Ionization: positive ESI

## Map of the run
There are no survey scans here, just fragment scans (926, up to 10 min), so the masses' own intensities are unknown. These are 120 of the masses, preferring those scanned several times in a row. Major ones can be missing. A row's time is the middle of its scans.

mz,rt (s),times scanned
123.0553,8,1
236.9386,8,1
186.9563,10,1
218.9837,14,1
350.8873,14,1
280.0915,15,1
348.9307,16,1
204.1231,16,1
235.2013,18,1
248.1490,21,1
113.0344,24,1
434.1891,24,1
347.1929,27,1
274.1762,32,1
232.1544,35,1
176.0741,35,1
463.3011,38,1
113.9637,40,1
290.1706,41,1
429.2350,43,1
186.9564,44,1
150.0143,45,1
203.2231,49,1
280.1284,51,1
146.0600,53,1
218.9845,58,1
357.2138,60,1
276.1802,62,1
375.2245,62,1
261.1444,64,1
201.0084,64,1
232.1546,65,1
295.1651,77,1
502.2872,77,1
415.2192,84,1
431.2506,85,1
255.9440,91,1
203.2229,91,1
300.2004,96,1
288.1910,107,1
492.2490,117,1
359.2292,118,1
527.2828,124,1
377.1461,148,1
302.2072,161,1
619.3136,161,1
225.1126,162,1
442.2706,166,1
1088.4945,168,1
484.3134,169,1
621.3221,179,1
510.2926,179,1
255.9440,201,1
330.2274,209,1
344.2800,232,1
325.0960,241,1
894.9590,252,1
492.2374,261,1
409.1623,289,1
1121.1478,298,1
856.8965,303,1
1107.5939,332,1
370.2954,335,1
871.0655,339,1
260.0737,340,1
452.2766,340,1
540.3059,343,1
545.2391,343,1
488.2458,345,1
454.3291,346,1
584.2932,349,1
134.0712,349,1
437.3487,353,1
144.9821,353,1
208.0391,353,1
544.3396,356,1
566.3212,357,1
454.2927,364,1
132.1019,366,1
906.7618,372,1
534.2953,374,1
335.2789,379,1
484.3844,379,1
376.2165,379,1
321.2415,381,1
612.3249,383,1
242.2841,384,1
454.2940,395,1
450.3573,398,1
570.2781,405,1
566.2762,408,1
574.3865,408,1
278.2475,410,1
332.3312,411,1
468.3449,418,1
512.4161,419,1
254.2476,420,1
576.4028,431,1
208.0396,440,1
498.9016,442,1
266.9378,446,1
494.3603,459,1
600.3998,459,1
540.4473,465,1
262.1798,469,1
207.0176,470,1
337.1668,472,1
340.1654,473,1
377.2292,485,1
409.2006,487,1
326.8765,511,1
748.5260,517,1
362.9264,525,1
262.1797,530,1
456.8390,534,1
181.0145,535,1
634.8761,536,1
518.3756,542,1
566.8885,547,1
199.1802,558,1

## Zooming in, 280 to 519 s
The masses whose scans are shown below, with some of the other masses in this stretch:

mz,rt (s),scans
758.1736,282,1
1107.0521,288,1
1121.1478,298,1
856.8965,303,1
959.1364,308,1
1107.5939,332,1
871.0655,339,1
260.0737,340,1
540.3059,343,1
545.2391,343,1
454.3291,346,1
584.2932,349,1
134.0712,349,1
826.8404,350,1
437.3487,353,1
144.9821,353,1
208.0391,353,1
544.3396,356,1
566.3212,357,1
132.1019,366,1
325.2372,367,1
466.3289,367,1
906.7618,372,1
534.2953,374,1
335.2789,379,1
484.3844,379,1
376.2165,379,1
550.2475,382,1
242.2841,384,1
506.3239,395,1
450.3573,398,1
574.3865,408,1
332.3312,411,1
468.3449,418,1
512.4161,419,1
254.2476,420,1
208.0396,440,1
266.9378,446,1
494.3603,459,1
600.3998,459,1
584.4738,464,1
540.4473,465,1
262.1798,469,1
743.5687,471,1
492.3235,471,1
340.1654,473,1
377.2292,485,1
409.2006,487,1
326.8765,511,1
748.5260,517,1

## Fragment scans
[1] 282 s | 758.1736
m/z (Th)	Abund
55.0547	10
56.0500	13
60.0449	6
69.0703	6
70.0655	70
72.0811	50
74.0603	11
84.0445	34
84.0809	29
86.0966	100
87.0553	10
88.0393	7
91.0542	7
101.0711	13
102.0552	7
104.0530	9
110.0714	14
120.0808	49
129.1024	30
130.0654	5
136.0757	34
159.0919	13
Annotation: Small ions: 159.0919 C10H11N2+, 136.0757 C8H10NO+, 130.0654 C9H8N+, 129.1024 C6H13N2O+, 120.0808 C8H10N+, 110.0714 C5H8N3+, 102.0552 C4H8NO2+, 101.0711 C4H9N2O+, 91.0542 C7H7+, 88.0393 C3H6NO2+, 87.0553 C3H7N2O+, 86.0966 C5H12N+, 84.0809 C5H10N+, 84.0445 C4H6NO+, 74.0603 C3H8NO+, 72.0811 C4H10N+, 70.0655 C4H8N+, 69.0703 C5H9+, 60.0449 C2H6NO+, 56.0500 C3H6N+, 55.0547 C4H7+. Formula candidates: C26H36N3O23+, score 0.14.

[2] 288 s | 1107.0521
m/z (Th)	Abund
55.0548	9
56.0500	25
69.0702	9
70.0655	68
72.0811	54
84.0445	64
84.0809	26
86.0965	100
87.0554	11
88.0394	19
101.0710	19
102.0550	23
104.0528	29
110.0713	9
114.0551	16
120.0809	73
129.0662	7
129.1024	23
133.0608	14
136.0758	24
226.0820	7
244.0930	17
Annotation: Small ions: 136.0758 C8H10NO+, 129.1024 C6H13N2O+, 129.0662 C5H9N2O2+, 120.0809 C8H10N+, 114.0551 C5H8NO2+, 110.0713 C5H8N3+, 102.0550 C4H8NO2+, 101.0710 C4H9N2O+, 88.0394 C3H6NO2+, 87.0554 C3H7N2O+, 86.0965 C5H12N+, 84.0809 C5H10N+, 84.0445 C4H6NO+, 72.0811 C4H10N+, 70.0655 C4H8N+, 69.0702 C5H9+, 56.0500 C3H6N+, 55.0548 C4H7+.

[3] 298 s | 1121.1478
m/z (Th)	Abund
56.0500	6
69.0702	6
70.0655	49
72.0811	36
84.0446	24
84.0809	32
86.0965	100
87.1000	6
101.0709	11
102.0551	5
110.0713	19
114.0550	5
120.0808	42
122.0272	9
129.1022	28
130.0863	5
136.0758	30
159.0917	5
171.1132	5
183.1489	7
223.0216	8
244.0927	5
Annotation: Small ions: 171.1132 C8H15N2O2+, 159.0917 C10H11N2+, 136.0758 C8H10NO+, 130.0863 C6H12NO2+, 129.1022 C6H13N2O+, 120.0808 C8H10N+, 114.0550 C5H8NO2+, 110.0713 C5H8N3+, 102.0551 C4H8NO2+, 101.0709 C4H9N2O+, 86.0965 C5H12N+, 84.0809 C5H10N+, 84.0446 C4H6NO+, 72.0811 C4H10N+, 70.0655 C4H8N+, 69.0702 C5H9+, 56.0500 C3H6N+.

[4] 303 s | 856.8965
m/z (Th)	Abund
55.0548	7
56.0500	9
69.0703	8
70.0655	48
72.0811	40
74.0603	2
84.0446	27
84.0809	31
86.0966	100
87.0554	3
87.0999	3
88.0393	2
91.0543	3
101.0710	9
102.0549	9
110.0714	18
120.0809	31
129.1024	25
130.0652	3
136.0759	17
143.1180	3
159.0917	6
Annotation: Small ions: 159.0917 C10H11N2+, 136.0759 C8H10NO+, 129.1024 C6H13N2O+, 120.0809 C8H10N+, 110.0714 C5H8N3+, 102.0549 C4H8NO2+, 101.0710 C4H9N2O+, 86.0966 C5H12N+, 84.0809 C5H10N+, 84.0446 C4H6NO+, 72.0811 C4H10N+, 70.0655 C4H8N+, 69.0703 C5H9+, 56.0500 C3H6N+, 55.0548 C4H7+.

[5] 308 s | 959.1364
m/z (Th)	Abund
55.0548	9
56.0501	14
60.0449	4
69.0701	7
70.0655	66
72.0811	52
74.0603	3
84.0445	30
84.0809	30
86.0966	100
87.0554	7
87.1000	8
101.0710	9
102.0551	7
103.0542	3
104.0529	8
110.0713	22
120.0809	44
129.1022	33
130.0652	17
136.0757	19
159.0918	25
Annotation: Small ions: 159.0918 C10H11N2+, 136.0757 C8H10NO+, 130.0652 C9H8N+, 129.1022 C6H13N2O+, 120.0809 C8H10N+, 110.0713 C5H8N3+, 102.0551 C4H8NO2+, 101.0710 C4H9N2O+, 87.0554 C3H7N2O+, 86.0966 C5H12N+, 84.0809 C5H10N+, 84.0445 C4H6NO+, 72.0811 C4H10N+, 70.0655 C4H8N+, 69.0701 C5H9+, 56.0501 C3H6N+, 55.0548 C4H7+.

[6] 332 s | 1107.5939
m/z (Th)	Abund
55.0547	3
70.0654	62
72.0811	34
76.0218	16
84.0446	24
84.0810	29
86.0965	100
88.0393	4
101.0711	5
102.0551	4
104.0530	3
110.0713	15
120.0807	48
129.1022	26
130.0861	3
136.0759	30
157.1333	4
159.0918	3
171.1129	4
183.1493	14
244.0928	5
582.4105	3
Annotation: Small ions: 136.0759 C8H10NO+, 129.1022 C6H13N2O+, 120.0807 C8H10N+, 110.0713 C5H8N3+, 101.0711 C4H9N2O+, 86.0965 C5H12N+, 84.0810 C5H10N+, 84.0446 C4H6NO+, 72.0811 C4H10N+, 70.0654 C4H8N+.

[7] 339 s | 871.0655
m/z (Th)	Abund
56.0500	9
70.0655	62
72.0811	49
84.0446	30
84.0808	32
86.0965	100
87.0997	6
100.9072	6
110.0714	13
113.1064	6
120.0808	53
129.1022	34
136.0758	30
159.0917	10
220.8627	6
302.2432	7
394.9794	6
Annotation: Small ions: 159.0917 C10H11N2+, 136.0758 C8H10NO+, 129.1022 C6H13N2O+, 120.0808 C8H10N+, 110.0714 C5H8N3+, 86.0965 C5H12N+, 84.0808 C5H10N+, 84.0446 C4H6NO+, 72.0811 C4H10N+, 70.0655 C4H8N+, 56.0500 C3H6N+.

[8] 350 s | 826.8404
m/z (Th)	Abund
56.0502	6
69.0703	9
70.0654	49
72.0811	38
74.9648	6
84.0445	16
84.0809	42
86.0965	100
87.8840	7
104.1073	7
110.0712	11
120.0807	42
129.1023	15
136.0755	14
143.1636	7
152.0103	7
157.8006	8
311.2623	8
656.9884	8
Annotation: Small ions: 136.0755 C8H10NO+, 129.1023 C6H13N2O+, 120.0807 C8H10N+, 110.0712 C5H8N3+, 104.1073 C5H14NO+, 86.0965 C5H12N+, 84.0809 C5H10N+, 84.0445 C4H6NO+, 72.0811 C4H10N+, 70.0654 C4H8N+, 69.0703 C5H9+.

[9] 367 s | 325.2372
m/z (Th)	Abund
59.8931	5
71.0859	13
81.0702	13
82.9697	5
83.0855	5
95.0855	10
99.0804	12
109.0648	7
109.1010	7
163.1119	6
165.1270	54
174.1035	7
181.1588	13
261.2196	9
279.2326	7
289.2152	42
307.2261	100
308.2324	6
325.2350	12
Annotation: C19H33O4+; most likely C19H32O4 as [M+H]+. No structure assigned.
Peak formulas, by exact mass: m/z 71.0859 C5H11+ | m/z 81.0702 C6H9+ | m/z 83.0855 C6H11+ | m/z 95.0855 C7H11+ | m/z 99.0804 C6H11O+ | m/z 109.0648 C7H9O+ | m/z 109.1010 C8H13+ | m/z 163.1119 C11H15O+ | m/z 165.1270 C11H17O+ | m/z 181.1588 C12H21O+ | m/z 279.2326 C18H31O2+ (loss of CH2O2) | m/z 307.2261 C19H31O3+ (loss of H2O) | m/z 325.2350 C19H33O4+ (precursor)

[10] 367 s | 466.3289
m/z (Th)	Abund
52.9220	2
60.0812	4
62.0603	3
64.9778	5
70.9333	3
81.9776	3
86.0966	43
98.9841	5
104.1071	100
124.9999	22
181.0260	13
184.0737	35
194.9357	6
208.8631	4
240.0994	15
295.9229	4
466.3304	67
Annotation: C23H49NO6P+; most likely C23H48NO6P as [M+H]+. No structure assigned. Likely class: Glycerophospholipids.
Peak formulas, by exact mass: m/z 86.0966 C5H12N+ | m/z 98.9841 H4O4P+ | m/z 104.1071 C5H14NO+ | m/z 124.9999 C2H6O4P+ | m/z 181.0260 C5H10O5P+ | m/z 184.0737 C5H15NO4P+ | m/z 240.0994 C8H19NO5P+ | m/z 466.3304 C23H49NO6P+ (precursor)

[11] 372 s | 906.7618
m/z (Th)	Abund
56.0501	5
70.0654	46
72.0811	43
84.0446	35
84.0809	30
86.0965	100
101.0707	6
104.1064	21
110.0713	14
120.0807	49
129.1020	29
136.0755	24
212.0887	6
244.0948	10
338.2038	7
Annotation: Small ions: 136.0755 C8H10NO+, 129.1020 C6H13N2O+, 120.0807 C8H10N+, 110.0713 C5H8N3+, 101.0707 C4H9N2O+, 86.0965 C5H12N+, 84.0809 C5H10N+, 84.0446 C4H6NO+, 72.0811 C4H10N+, 70.0654 C4H8N+, 56.0501 C3H6N+.

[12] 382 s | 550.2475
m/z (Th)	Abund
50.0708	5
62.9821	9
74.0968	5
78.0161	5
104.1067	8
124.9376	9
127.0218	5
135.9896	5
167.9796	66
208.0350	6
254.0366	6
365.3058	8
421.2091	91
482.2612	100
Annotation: Small ions: 104.1067 C5H14NO+, 74.0968 C4H12N+.

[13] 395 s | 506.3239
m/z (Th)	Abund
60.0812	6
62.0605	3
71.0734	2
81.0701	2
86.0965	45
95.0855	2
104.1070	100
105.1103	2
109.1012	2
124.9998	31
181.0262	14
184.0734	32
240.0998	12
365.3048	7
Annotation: The ion is C25H49NO7P+. Likely class: Glycerophospholipids.
Peak formulas, by exact mass: m/z 60.0812 C3H10N+ | m/z 86.0965 C5H12N+ | m/z 104.1070 C5H14NO+ | m/z 124.9998 C2H6O4P+ | m/z 181.0262 C5H10O5P+ | m/z 184.0734 C5H15NO4P+ | m/z 240.0998 C8H19NO5P+ | m/z 365.3048 C23H41O3+

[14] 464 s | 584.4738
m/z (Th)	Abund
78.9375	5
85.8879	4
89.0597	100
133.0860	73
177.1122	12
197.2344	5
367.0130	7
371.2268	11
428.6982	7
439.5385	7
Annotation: Tentatively CCCCCCCCCCCCCCOCCOCCOCCOCCOCCOCCOCCOCCO or a related isomer (C30H62O9, [M+NH4]+). Likely class: Organooxygen compounds.
Peak formulas, by exact mass: m/z 89.0597 C4H9O2+ | m/z 133.0860 C6H13O3+ | m/z 177.1122 C8H17O4+ | m/z 371.2268 C16H35O9+

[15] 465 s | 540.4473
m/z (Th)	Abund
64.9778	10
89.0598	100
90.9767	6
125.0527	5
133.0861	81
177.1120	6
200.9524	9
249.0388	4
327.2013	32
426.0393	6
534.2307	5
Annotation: C28H62NO8+; most likely C28H58O8 as [M+NH4]+. No structure assigned. Likely class: Organooxygen compounds.
Candidates for C28H58O8 [M+NH4]+, with the chance of each: CCCCCCCCCCCCCCOCCOCCOCCOCCOCCOCCOCCO 0.57 | not listed 0.43
Peak formulas, by exact mass: m/z 327.2013 C14H31O8+

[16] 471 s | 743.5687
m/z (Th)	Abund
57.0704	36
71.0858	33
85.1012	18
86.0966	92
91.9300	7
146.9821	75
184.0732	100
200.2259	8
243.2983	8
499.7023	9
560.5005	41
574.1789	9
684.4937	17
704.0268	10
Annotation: The ion is C39H81N2NaO7P+.
Peak formulas, by exact mass: m/z 57.0704 C4H9+ | m/z 71.0858 C5H11+ | m/z 85.1012 C6H13+ | m/z 86.0966 C5H12N+ | m/z 146.9821 C2H5NaO4P+ | m/z 560.5005 C34H67NNaO3+ | m/z 684.4937 C36H72NNaO7P+ (loss of C3H9N)

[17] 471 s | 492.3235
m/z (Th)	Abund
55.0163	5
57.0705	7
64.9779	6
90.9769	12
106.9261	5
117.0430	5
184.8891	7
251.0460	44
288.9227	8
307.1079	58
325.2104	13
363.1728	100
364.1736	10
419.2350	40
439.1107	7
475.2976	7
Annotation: The ion is C28H47NO4P+. Another ion of the same compound would help confirm this.
Peak formulas, by exact mass: m/z 57.0705 C4H9+ | m/z 251.0460 C12H12O4P+ | m/z 363.1728 C20H28O4P+ | m/z 419.2350 C24H36O4P+ (loss of C4H11N) | m/z 475.2976 C28H44O4P+ (loss of NH3)

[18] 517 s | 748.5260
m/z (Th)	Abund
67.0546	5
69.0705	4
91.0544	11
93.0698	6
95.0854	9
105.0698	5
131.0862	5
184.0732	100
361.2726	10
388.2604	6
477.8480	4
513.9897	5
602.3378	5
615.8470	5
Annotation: The ion is C43H75NO7P+. Likely class: Glycerophospholipids.
Peak formulas, by exact mass: m/z 67.0546 C5H7+ | m/z 69.0705 C5H9+ | m/z 91.0544 C7H7+ | m/z 93.0698 C7H9+ | m/z 95.0854 C7H11+ | m/z 105.0698 C8H9+ | m/z 131.0862 C10H11+ | m/z 184.0732 C5H15NO4P+ | m/z 361.2726 C23H37O3+ | m/z 388.2604 C20H39NO4P+

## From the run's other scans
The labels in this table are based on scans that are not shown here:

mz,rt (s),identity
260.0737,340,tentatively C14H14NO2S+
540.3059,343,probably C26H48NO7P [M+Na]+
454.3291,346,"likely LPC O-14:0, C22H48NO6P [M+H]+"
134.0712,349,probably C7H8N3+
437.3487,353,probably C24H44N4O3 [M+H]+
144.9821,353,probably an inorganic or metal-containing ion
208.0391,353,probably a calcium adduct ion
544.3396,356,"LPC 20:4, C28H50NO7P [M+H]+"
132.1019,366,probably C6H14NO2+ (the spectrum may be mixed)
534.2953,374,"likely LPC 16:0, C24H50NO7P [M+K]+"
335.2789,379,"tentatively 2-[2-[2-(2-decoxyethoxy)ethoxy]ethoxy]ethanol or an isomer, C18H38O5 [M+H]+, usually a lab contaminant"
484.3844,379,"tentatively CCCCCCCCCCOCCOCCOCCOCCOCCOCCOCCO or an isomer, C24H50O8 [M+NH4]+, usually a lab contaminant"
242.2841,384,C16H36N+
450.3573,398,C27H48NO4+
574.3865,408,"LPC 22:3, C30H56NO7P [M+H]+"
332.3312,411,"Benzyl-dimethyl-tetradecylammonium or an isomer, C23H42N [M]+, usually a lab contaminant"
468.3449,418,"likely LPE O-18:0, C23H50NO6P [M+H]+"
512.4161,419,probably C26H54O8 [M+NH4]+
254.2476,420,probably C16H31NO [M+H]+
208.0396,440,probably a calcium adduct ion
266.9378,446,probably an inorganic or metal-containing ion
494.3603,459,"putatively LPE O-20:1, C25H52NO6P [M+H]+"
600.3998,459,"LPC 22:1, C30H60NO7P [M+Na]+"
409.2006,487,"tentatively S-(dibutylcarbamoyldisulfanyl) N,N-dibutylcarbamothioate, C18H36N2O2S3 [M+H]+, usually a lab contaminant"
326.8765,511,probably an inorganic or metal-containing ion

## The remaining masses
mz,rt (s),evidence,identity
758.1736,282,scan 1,not assigned
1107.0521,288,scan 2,not assigned
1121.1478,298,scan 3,not assigned
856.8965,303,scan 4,not assigned
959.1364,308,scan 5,not assigned
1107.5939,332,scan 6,not assigned
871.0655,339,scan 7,not assigned
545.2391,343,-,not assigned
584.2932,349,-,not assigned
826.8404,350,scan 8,not assigned
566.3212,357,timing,probably [M+Na]+ of the molecule that gives 544.3396 (LPC 20:4)
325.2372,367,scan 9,probably C19H32O4 [M+H]+
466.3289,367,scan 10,probably C23H48NO6P [M+H]+
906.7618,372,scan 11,not assigned
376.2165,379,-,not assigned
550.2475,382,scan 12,not assigned
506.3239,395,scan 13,C25H49NO7P+
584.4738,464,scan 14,"tentatively CCCCCCCCCCCCCCOCCOCCOCCOCCOCCOCCOCCOCCO or an isomer, C30H62O9 [M+NH4]+, usually a lab contaminant"
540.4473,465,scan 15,"probably C28H58O8 [M+NH4]+, in a PEG-type series, so probably a contaminant"
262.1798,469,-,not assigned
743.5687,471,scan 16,C39H81N2NaO7P+
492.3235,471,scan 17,probably C28H47NO4P+
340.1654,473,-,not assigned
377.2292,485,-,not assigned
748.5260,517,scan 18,C43H75NO7P+

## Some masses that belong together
- At 356 s, 2 masses probably come from one molecule, LPC 20:4 (C28H50NO7P): 544.3396 [M+H]+ and 566.3212 [M+Na]+.